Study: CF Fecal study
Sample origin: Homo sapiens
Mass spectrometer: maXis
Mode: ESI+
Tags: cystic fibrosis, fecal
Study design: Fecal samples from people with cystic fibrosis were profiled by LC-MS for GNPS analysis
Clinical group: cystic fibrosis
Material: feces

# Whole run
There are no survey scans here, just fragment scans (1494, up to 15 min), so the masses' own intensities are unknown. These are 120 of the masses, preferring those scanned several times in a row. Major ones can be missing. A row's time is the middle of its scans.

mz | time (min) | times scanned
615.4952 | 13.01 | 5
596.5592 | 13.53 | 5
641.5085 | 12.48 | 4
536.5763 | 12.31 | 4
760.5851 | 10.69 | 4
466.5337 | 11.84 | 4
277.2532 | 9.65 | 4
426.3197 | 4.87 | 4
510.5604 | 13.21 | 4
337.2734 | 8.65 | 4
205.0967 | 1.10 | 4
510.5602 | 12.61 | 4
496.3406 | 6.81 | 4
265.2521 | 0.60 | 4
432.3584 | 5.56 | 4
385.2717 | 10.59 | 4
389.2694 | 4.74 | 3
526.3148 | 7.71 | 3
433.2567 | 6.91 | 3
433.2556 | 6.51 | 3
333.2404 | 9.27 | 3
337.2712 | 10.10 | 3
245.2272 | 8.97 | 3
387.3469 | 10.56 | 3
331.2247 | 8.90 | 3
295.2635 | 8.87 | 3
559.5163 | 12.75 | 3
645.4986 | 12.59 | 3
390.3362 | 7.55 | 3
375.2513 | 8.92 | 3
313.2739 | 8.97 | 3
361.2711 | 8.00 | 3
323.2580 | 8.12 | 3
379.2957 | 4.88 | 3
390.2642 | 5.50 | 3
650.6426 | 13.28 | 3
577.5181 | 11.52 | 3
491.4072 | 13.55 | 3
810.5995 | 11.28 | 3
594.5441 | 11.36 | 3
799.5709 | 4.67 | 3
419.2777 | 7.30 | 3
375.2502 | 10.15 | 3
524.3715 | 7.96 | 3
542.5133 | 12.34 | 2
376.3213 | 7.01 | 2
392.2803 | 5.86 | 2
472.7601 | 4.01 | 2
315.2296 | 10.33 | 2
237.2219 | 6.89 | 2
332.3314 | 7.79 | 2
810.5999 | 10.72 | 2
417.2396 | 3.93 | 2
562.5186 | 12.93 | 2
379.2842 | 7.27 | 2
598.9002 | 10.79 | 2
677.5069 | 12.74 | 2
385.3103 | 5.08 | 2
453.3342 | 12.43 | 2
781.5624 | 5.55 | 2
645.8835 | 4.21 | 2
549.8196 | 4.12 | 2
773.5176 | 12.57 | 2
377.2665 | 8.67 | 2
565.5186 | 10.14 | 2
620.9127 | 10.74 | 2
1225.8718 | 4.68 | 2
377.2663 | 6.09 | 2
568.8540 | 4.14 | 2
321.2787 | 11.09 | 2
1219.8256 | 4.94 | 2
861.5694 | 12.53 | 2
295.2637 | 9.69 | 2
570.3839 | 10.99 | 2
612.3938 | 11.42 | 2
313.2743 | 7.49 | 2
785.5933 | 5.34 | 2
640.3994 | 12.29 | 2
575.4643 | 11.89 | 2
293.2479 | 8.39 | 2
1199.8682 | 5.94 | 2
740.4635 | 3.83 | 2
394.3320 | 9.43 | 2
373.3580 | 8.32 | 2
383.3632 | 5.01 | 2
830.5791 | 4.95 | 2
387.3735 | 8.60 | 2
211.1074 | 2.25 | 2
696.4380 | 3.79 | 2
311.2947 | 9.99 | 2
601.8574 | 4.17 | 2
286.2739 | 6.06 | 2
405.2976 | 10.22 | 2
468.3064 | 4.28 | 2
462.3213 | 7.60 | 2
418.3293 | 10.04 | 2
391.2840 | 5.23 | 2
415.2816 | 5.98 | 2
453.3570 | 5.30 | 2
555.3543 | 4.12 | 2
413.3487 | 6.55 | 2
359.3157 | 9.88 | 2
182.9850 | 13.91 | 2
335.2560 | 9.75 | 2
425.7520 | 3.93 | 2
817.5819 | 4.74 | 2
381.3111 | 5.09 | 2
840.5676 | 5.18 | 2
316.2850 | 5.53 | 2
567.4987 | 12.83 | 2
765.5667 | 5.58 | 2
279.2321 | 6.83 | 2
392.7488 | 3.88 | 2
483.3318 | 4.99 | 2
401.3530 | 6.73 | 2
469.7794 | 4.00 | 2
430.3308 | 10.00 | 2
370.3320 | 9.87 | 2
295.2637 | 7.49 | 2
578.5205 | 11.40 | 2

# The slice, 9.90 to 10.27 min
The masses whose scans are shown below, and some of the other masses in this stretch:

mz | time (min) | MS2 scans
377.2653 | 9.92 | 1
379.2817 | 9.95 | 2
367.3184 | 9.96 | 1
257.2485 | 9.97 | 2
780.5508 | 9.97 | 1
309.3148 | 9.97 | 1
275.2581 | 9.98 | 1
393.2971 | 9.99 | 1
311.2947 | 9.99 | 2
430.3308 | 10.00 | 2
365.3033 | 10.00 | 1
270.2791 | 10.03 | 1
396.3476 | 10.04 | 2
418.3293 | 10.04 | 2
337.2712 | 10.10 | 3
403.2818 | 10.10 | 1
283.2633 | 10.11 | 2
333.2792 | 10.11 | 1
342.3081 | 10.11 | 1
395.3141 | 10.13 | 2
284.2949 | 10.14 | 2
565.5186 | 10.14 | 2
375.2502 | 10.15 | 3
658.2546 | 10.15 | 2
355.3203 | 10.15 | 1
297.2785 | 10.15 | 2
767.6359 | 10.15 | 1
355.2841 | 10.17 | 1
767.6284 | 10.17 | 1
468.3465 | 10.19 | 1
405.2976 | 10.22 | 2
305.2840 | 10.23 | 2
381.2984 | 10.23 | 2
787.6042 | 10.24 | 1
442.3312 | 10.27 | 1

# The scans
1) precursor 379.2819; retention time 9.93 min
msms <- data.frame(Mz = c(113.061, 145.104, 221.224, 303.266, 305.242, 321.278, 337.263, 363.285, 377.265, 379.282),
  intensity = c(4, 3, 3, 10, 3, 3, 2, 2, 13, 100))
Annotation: Ion formula probably C21H40NaO4+.

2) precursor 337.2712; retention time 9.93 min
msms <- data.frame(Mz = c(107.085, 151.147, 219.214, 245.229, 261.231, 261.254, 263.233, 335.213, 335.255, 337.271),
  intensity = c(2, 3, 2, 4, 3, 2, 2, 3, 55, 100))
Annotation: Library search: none. Formula candidates: C19H38NaO3+ 0.10.

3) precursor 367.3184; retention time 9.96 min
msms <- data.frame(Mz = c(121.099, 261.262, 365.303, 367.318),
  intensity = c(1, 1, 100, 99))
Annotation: Ion formula probably C21H44NaO3+.

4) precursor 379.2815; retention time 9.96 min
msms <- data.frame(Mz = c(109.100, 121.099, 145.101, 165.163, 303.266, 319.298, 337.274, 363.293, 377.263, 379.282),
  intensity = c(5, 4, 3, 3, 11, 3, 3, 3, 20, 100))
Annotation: Ion formula probably C21H40NaO4+.
Assigned peaks: 109.100 C8H13+ | 145.101 C11H13+ | 165.163 C12H21+ | 337.274 C21H37O3+ | 379.282 precursor
Ranked candidates for C21H40O4 [M+Na]+: 0.09 FAHFA 18:0/3:0, CCCCCCCCCCCCCCCCCC(=O)OC(C)C(=O)O | 0.04 CCCCC(C)CC(CC)CC1(CC)CC(CC)C(CC(=O)O)OO1 | 0.04 plakoritide Q, CCCCC(CC)CC(C)CC1(CC)CC(CC)C(CC(=O)O)OO1 | 0.04 methyl 6-acetyloxyoctadecanoate, CCCCCCCCCCCCC(CCCCC(=O)OC)OC(C)=O | 0.79 not listed

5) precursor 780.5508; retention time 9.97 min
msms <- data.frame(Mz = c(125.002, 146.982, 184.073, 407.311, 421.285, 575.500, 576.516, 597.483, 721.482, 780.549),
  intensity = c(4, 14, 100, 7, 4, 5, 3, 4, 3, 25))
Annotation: Ion formula probably C42H80NNaO8P+.
Assigned peaks: 146.982 C2H5NaO4P+ | 407.311 C23H44NaO4+ | 780.549 precursor

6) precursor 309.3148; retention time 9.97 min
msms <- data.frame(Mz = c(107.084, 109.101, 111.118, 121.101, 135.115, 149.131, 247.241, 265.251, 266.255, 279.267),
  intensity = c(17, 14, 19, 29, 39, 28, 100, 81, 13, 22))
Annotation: Ion formula probably C21H41O+.
Assigned peaks: 109.101 C8H13+ | 111.118 C8H15+ | 121.101 C9H13+ | 247.241 C18H31+ | 265.251 C18H33O+ (loss of C3H8) | 279.267 C19H35O+ (loss of C2H6)

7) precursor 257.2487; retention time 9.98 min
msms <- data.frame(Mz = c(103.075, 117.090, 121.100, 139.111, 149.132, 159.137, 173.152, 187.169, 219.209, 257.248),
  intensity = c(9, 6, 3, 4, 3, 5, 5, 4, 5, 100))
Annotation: Ion formula probably C16H33O2+.
Assigned peaks: 103.075 C5H11O2+ | 117.090 C6H13O2+ | 121.100 C9H13+ | 139.111 C9H15O+ | 159.137 C9H19O2+ (loss of C7H14) | 173.152 C10H21O2+ (loss of C6H12) | 187.169 C11H23O2+ (loss of C5H10) | 257.248 precursor
Ranked candidates for C16H32O2 [M+H]+: 0.18 Methyl pentadecanoate, CCCCCCCCCCCCCCC(=O)OC | 0.82 not listed

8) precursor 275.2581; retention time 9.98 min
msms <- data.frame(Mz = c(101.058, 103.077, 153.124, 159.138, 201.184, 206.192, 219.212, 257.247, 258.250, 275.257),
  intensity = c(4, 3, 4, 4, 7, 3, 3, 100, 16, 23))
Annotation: C16H35O3+; most likely C16H34O3 as [M+H]+. No structure assigned.
Assigned peaks: 201.184 C12H25O2+ (loss of C4H10O) | 257.247 C16H33O2+ (loss of H2O) | 275.257 precursor

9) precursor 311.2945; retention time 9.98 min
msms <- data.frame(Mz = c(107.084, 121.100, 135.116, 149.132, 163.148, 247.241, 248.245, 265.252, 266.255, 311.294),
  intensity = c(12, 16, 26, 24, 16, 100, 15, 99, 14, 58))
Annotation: Tentatively the lipid FA 18:1 ethyl ester (C20H38O2, [M+H]+).
Assigned peaks: 121.100 C9H13+ | 135.116 C10H15+ | 149.132 C11H17+ | 163.148 C12H19+ | 247.241 C18H31+ | 265.252 C18H33O+ (loss of C2H6O) | 311.294 precursor

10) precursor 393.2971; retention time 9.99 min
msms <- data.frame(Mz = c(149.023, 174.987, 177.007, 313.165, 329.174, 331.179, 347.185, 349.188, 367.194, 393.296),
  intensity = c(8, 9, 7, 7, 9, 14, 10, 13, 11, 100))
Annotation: Ion formula C22H42NaO4+; adduct and structure open. Another ion of the same compound would help confirm this.

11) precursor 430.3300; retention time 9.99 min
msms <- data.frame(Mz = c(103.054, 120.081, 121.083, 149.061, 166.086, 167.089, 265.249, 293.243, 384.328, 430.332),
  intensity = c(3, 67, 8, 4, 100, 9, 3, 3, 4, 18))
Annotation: Tentatively the lipid FA 18:1 amide of phenylalanine (C27H43NO3, [M+H]+).
Assigned peaks: 120.081 C8H10N+ | 149.061 C9H9O2+ | 166.086 C9H12NO2+ | 430.332 precursor

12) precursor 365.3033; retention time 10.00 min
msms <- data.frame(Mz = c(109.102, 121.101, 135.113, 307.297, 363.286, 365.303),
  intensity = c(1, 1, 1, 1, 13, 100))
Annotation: Ion formula probably C23H41O3+. This scan alone may not settle the call.

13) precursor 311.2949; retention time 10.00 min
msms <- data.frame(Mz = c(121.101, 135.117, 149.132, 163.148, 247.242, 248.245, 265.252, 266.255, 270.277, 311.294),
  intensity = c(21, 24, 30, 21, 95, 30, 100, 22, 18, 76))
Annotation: Tentatively the lipid FA 18:1 ethyl ester (C20H38O2, [M+H]+).
Assigned peaks: 121.101 C9H13+ | 135.117 C10H15+ | 149.132 C11H17+ | 163.148 C12H19+ | 247.242 C18H31+ | 265.252 C18H33O+ (loss of C2H6O) | 311.294 precursor

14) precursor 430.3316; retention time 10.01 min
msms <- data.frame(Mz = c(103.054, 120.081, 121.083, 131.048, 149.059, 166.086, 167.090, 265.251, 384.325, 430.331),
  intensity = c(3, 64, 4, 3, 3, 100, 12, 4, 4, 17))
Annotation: Tentatively the lipid FA 18:1 amide of phenylalanine (C27H43NO3, [M+H]+).
Assigned peaks: 120.081 C8H10N+ | 166.086 C9H12NO2+ | 265.251 C18H33O+ | 430.331 precursor

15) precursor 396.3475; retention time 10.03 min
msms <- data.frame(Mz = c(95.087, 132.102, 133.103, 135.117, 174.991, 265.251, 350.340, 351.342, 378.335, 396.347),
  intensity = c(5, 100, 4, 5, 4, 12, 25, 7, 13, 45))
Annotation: Ion formula probably C24H46NO3+. This scan alone may not settle the call.
Assigned peaks: 132.102 C6H14NO2+ | 135.117 C10H15+ | 265.251 C18H33O+ | 350.340 C23H44NO+ (loss of CH2O2) | 378.335 C24H44NO2+ (loss of H2O) | 396.347 precursor

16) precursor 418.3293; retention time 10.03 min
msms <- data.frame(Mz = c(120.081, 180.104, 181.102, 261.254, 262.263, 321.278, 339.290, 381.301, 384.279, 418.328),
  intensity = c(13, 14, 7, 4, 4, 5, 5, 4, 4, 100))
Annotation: Ion formula C24H45NNaO3+; adduct and structure open. Another ion of the same compound would help confirm this.
Assigned peaks: 120.081 C8H10N+ | 339.290 C21H39O3+ (loss of C3H6NNa) | 418.328 precursor

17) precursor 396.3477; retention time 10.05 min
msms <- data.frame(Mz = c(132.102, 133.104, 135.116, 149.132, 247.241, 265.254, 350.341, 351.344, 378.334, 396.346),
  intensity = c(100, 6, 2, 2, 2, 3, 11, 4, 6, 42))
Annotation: Tentatively the lipid FA 18:1 amide of leucine (C24H45NO3, [M+H]+).
Assigned peaks: 132.102 C6H14NO2+ | 350.341 C23H44NO+ (loss of CH2O2) | 378.334 C24H44NO2+ (loss of H2O) | 396.346 precursor

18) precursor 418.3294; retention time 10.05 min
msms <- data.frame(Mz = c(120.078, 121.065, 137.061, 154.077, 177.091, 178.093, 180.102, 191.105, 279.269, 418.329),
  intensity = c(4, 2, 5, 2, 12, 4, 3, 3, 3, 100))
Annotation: Appears at about the same time as scan 17, and together they fit one molecule, C24H45NO3, as [M+H]+ there and [M+Na]+ here. Without that clue: Ion formula C26H44NO3+; adduct and structure open. This scan alone may not settle the call.
Assigned peaks: 121.065 C8H9O+ | 154.077 C12H10+• | 177.091 C11H13O2+ | 180.102 C10H14NO2+ | 191.105 C12H15O2+ | 279.269 C19H35O+ | 418.329 precursor

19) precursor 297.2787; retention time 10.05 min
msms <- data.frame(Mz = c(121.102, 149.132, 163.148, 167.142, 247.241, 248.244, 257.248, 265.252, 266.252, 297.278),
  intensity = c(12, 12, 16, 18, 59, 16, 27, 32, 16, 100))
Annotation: C19H37O2+; most likely C19H36O2 as [M+H]+. No structure assigned.
Assigned peaks: 149.132 C11H17+ | 163.148 C12H19+ | 167.142 C11H19O+ | 247.241 C18H31+ | 257.248 C16H33O2+ (loss of C3H4) | 265.252 C18H33O+ (loss of CH4O) | 297.278 precursor

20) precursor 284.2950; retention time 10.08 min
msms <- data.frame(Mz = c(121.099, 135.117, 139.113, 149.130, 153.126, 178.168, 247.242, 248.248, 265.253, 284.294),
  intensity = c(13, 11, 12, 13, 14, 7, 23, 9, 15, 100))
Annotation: Ion formula probably C18H38NO+.

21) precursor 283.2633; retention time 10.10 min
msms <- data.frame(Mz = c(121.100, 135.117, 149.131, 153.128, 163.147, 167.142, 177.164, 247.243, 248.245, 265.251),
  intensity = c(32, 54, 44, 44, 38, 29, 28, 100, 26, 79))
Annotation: Ion formula C18H35O2+; adduct and structure open.
Assigned peaks: 135.117 C10H15+ | 153.128 C10H17O+ | 167.142 C11H19O+ | 247.243 C18H31+ (loss of 2 H2O) | 265.251 C18H33O+ (loss of H2O)

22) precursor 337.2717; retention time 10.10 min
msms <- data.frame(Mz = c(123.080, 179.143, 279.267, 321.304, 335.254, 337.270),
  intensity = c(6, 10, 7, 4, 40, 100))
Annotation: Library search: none. Formula candidates: C19H38NaO3+ 0.09.

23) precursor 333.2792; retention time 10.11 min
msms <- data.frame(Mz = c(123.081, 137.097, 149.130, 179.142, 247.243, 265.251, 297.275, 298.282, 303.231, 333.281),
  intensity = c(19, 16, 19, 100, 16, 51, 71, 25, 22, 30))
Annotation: Tentatively the lipid FA 22:4 (C22H36O2, [M+H]+). This scan alone may not settle the call.
Assigned peaks: 123.081 C8H11O+ | 179.142 C12H19O+ | 247.243 C18H31+ (loss of C4H6O2) | 265.251 C18H33O+ (loss of C4H4O) | 303.231 C20H31O2+ (loss of C2H6) | 333.281 precursor

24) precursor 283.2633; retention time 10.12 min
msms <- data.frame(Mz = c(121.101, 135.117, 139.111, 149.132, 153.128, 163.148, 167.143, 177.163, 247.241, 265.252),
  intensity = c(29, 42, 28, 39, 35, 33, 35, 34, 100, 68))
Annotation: Ion formula C18H35O2+; adduct and structure open.
Assigned peaks: 121.101 C9H13+ | 135.117 C10H15+ | 139.111 C9H15O+ | 149.132 C11H17+ | 153.128 C10H17O+ | 167.143 C11H19O+ | 247.241 C18H31+ (loss of 2 H2O) | 265.252 C18H33O+ (loss of H2O)

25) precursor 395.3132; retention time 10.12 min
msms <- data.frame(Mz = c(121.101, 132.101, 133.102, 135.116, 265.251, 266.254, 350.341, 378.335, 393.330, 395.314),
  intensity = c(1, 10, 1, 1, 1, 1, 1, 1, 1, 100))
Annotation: Ion formula C22H44NaO4+; adduct and structure open. Another ion of the same compound would help confirm this.

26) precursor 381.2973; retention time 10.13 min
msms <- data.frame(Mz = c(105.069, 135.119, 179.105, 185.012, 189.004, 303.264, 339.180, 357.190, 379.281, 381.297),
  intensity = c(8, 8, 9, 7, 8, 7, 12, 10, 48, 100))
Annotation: Ion formula probably C21H42NaO4+.

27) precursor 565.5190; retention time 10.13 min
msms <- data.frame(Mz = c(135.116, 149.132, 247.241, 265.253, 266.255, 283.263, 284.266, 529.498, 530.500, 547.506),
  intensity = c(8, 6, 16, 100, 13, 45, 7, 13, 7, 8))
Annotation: Ion formula C36H69O4+; adduct and structure open. Likely class: Fatty Acyls.
Assigned peaks: 135.116 C10H15+ | 149.132 C11H17+ | 247.241 C18H31+ | 265.253 C18H33O+ | 283.263 C18H35O2+ | 529.498 C36H65O2+ (loss of 2 H2O) | 547.506 C36H67O3+ (loss of H2O)

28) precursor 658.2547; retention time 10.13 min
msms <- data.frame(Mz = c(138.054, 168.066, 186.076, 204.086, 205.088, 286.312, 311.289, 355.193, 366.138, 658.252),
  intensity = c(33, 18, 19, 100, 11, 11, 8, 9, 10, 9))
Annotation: Likely Glycan Le-Y Tetra, CC(=O)NC1C(O)OC(CO)C(OC2OC(CO)C(O)C(O)C2OC2OC(C)C(O)C(O)C2O)C1OC1OC(C)C(O)C(O)C1O or a close isomer (C26H45NO19, [M+H-H2O]+). Likely class: Organooxygen compounds.
Assigned peaks: 168.066 C8H10NO3+ | 186.076 C8H12NO4+ | 204.086 C8H14NO5+ | 286.312 C18H40NO+ | 366.138 C14H24NO10+ | 658.252 precursor

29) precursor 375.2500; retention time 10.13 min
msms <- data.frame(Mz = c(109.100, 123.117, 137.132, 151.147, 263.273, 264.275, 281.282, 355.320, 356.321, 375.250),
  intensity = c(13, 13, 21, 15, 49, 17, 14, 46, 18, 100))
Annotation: C21H36NaO4+; most likely C21H36O4 as [M+Na]+. No structure assigned. Another ion of the same compound would help confirm this.
Assigned peaks: 109.100 C8H13+ | 123.117 C9H15+ | 137.132 C10H17+ | 151.147 C11H19+ | 263.273 C19H35+ | 375.250 precursor

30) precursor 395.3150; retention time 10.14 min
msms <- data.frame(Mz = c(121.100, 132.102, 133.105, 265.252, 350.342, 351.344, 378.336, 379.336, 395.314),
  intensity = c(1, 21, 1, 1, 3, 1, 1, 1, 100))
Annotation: Ion formula probably C22H44NaO4+. Another ion of the same compound would help confirm this.

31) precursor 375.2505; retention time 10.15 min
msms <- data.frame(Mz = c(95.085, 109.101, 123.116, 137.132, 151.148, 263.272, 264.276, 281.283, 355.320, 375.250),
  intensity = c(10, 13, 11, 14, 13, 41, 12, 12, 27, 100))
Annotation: C21H36NaO4+; most likely C21H36O4 as [M+Na]+. No structure assigned. Another ion of the same compound would help confirm this.
Assigned peaks: 95.085 C7H11+ | 109.101 C8H13+ | 123.116 C9H15+ | 137.132 C10H17+ | 151.148 C11H19+ | 375.250 precursor

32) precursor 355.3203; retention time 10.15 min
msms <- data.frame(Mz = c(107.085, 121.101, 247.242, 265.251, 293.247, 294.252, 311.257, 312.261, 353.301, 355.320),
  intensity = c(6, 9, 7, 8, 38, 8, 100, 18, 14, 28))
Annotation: Ion formula probably C22H43O3+.
Assigned peaks: 107.085 C8H11+ | 121.101 C9H13+ | 265.251 C18H33O+ (loss of C4H10O2) | 293.247 C19H33O2+ | 311.257 C19H35O3+ (loss of C3H8) | 355.320 precursor
Ranked candidates for C22H42O3 [M+H]+: 0.07 3-hydroxybutyl (Z)-octadec-9-enoate, CCCCCCCCC=CCCCCCCCC(=O)OCCC(C)O | 0.05 2-hydroxybutyl (Z)-octadec-9-enoate, CCCCCCCCC=CCCCCCCCC(=O)OCC(O)CC | 0.04 4-hydroxybutyl (Z)-octadec-9-enoate, CCCCCCCCC=CCCCCCCCC(=O)OCCCCO | 0.84 not listed

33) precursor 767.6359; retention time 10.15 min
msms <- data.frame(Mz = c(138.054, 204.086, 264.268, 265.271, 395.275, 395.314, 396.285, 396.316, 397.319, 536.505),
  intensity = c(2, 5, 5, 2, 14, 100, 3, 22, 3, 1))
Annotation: Ion formula probably C44H88NaO8+. Another ion of the same compound would help confirm this.

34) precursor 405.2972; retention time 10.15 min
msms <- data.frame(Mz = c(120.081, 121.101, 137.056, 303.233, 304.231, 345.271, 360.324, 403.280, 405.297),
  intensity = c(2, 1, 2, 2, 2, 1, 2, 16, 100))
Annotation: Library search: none. No formula scored well. By mass alone: 121.101 C9H13+, 120.081 C8H10N+.

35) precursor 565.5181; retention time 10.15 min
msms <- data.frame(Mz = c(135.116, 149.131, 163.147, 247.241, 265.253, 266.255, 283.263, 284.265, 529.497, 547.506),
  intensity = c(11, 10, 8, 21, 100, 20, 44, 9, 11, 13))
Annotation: Ion formula C36H69O4+; adduct and structure open.
Assigned peaks: 135.116 C10H15+ | 149.131 C11H17+ | 247.241 C18H31+ | 265.253 C18H33O+ | 283.263 C18H35O2+ | 529.497 C36H65O2+ (loss of 2 H2O) | 547.506 C36H67O3+ (loss of H2O)

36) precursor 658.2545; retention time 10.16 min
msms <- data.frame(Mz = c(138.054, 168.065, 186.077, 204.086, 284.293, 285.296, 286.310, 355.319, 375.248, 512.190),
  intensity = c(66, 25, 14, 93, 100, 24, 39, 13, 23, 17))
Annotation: C26H44NO18+; most likely C26H45NO19 as [M+H-H2O]+. No structure assigned. Likely class: Organooxygen compounds.
Assigned peaks: 138.054 C7H8NO2+ | 168.065 C8H10NO3+ | 186.077 C8H12NO4+ | 204.086 C8H14NO5+ | 284.293 C18H38NO+ | 286.310 C18H40NO+
Ranked candidates for C26H45NO19 [M+H-H2O]+: 0.15 Glycan Le-Y Tetra, CC(=O)NC1C(O)OC(CO)C(OC2OC(CO)C(O)C(O)C2OC2OC(C)C(O)C(O)C2O)C1OC1OC(C)C(O)C(O)C1O | 0.13 Glycan Le-b Tetra, CC(=O)NC1C(O)OC(CO)C(OC2OC(C)C(O)C(O)C2O)C1OC1OC(CO)C(O)C(O)C1OC1OC(C)C(O)C(O)C1O | 0.06 CC(=O)NC1C(O)OC(CO)C(OC2OC(C)C(O)C(O)C2O)C1OC1OC(CO)C(O)C(OC2OC(C)C(O)C(O)C2O)C1O | 0.66 not listed

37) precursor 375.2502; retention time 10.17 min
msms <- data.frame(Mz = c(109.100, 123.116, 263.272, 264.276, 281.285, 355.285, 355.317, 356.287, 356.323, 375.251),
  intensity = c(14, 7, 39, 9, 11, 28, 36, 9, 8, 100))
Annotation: Ion formula probably C23H35O4+. Possibly formed in the source.

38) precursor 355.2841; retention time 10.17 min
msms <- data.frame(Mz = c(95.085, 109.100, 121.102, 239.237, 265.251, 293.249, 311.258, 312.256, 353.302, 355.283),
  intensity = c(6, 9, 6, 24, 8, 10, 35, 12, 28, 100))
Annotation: C21H39O4+; most likely C21H38O4 as [M+H]+. No structure assigned.
Assigned peaks: 95.085 C7H11+ | 121.102 C9H13+ | 239.237 C16H31O+ | 265.251 C18H33O+ (loss of C3H6O3) | 293.249 C19H33O2+ (loss of C2H6O2) | 311.258 C19H35O3+ (loss of C2H4O) | 355.283 precursor

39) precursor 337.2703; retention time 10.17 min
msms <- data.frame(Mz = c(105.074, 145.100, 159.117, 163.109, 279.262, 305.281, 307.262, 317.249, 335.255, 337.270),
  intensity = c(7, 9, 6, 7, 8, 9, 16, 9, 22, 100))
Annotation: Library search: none. No formula scored well.

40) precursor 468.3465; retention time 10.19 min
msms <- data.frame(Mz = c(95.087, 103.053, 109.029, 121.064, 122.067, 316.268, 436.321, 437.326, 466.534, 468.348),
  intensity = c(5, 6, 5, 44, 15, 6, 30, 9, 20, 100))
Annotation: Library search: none. No formula scored well. Precursor loses CH4O to 436.321. By mass alone: 109.029 C6H5O2+.

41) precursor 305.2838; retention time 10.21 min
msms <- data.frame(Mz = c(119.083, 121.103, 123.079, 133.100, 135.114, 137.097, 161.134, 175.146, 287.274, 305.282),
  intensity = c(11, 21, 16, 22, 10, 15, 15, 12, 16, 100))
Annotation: Ion formula C21H37O+; adduct and structure open.
Assigned peaks: 123.079 C8H11O+ | 133.100 C10H13+ | 137.097 C9H13O+ | 287.274 C21H35+ (loss of H2O) | 305.282 precursor

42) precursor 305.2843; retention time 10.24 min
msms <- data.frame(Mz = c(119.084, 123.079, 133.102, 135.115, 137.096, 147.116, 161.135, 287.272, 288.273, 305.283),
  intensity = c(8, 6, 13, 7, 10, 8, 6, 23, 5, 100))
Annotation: Ion formula C21H37O+; adduct and structure open.
Assigned peaks: 119.084 C9H11+ | 123.079 C8H11O+ | 137.096 C9H13O+ | 147.116 C11H15+ | 287.272 C21H35+ (loss of H2O) | 305.283 precursor

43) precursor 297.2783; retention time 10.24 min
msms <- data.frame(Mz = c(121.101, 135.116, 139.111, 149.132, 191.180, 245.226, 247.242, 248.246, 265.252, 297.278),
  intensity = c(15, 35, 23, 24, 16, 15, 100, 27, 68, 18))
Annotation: C19H37O2+; most likely C19H36O2 as [M+H]+. No structure assigned.
Assigned peaks: 121.101 C9H13+ | 135.116 C10H15+ | 139.111 C9H15O+ | 149.132 C11H17+ | 245.226 C18H29+ | 247.242 C18H31+ | 265.252 C18H33O+ (loss of CH4O) | 297.278 precursor

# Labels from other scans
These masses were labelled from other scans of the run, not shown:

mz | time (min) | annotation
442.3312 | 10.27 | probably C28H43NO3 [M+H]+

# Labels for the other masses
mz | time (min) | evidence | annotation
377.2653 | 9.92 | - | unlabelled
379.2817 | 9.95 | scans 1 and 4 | tentatively C21H40NaO4+
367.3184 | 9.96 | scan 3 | tentatively C21H44NaO3+
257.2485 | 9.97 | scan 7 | tentatively C16H33O2+
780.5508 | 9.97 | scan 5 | tentatively C42H80NNaO8P+
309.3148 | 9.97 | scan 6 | tentatively C21H41O+
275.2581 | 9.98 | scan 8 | probably C16H34O3 [M+H]+
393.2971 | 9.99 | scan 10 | probably C22H42NaO4+
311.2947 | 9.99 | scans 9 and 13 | tentatively FA 18:1 ethyl ester, C20H38O2 [M+H]+
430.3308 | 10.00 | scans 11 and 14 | tentatively FA 18:1 amide of phenylalanine, C27H43NO3 [M+H]+
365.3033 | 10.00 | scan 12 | tentatively C23H41O3+
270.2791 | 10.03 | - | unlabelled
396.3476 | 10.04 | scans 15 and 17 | tentatively FA 18:1 amide of leucine, C24H45NO3 [M+H]+
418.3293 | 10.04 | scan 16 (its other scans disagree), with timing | probably [M+Na]+ of the molecule that gives 396.3476 (tentatively FA 18:1 amide of leucine)
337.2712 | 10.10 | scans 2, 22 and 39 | unlabelled
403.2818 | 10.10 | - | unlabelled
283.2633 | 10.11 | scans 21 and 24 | C18H35O2+
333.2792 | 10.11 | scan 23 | tentatively FA 22:4, C22H36O2 [M+H]+
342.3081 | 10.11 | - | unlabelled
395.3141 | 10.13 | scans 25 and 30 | probably C22H44NaO4+
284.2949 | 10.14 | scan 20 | tentatively C18H38NO+
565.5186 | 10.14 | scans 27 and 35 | C36H69O4+
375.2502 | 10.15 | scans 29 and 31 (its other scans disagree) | probably C21H36O4 [M+Na]+
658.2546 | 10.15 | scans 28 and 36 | likely Glycan Le-Y Tetra or an isomer, C26H45NO19 [M+H-H2O]+
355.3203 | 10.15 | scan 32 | tentatively C22H43O3+
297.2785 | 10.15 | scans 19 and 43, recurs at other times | probably C19H36O2 [M+H]+ (perhaps background, or a peak's tail)
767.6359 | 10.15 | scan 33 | tentatively C44H88NaO8+
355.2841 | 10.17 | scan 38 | probably C21H38O4 [M+H]+
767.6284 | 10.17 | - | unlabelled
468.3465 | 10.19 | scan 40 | unlabelled
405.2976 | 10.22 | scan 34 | unlabelled
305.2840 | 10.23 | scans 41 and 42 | C21H37O+
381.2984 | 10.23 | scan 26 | tentatively C21H42NaO4+
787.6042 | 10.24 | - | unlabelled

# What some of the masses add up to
- At 10.04 min, 2 masses probably come from one molecule, tentatively FA 18:1 amide of leucine (C24H45NO3): 396.3476 [M+H]+ and 418.3293 [M+Na]+.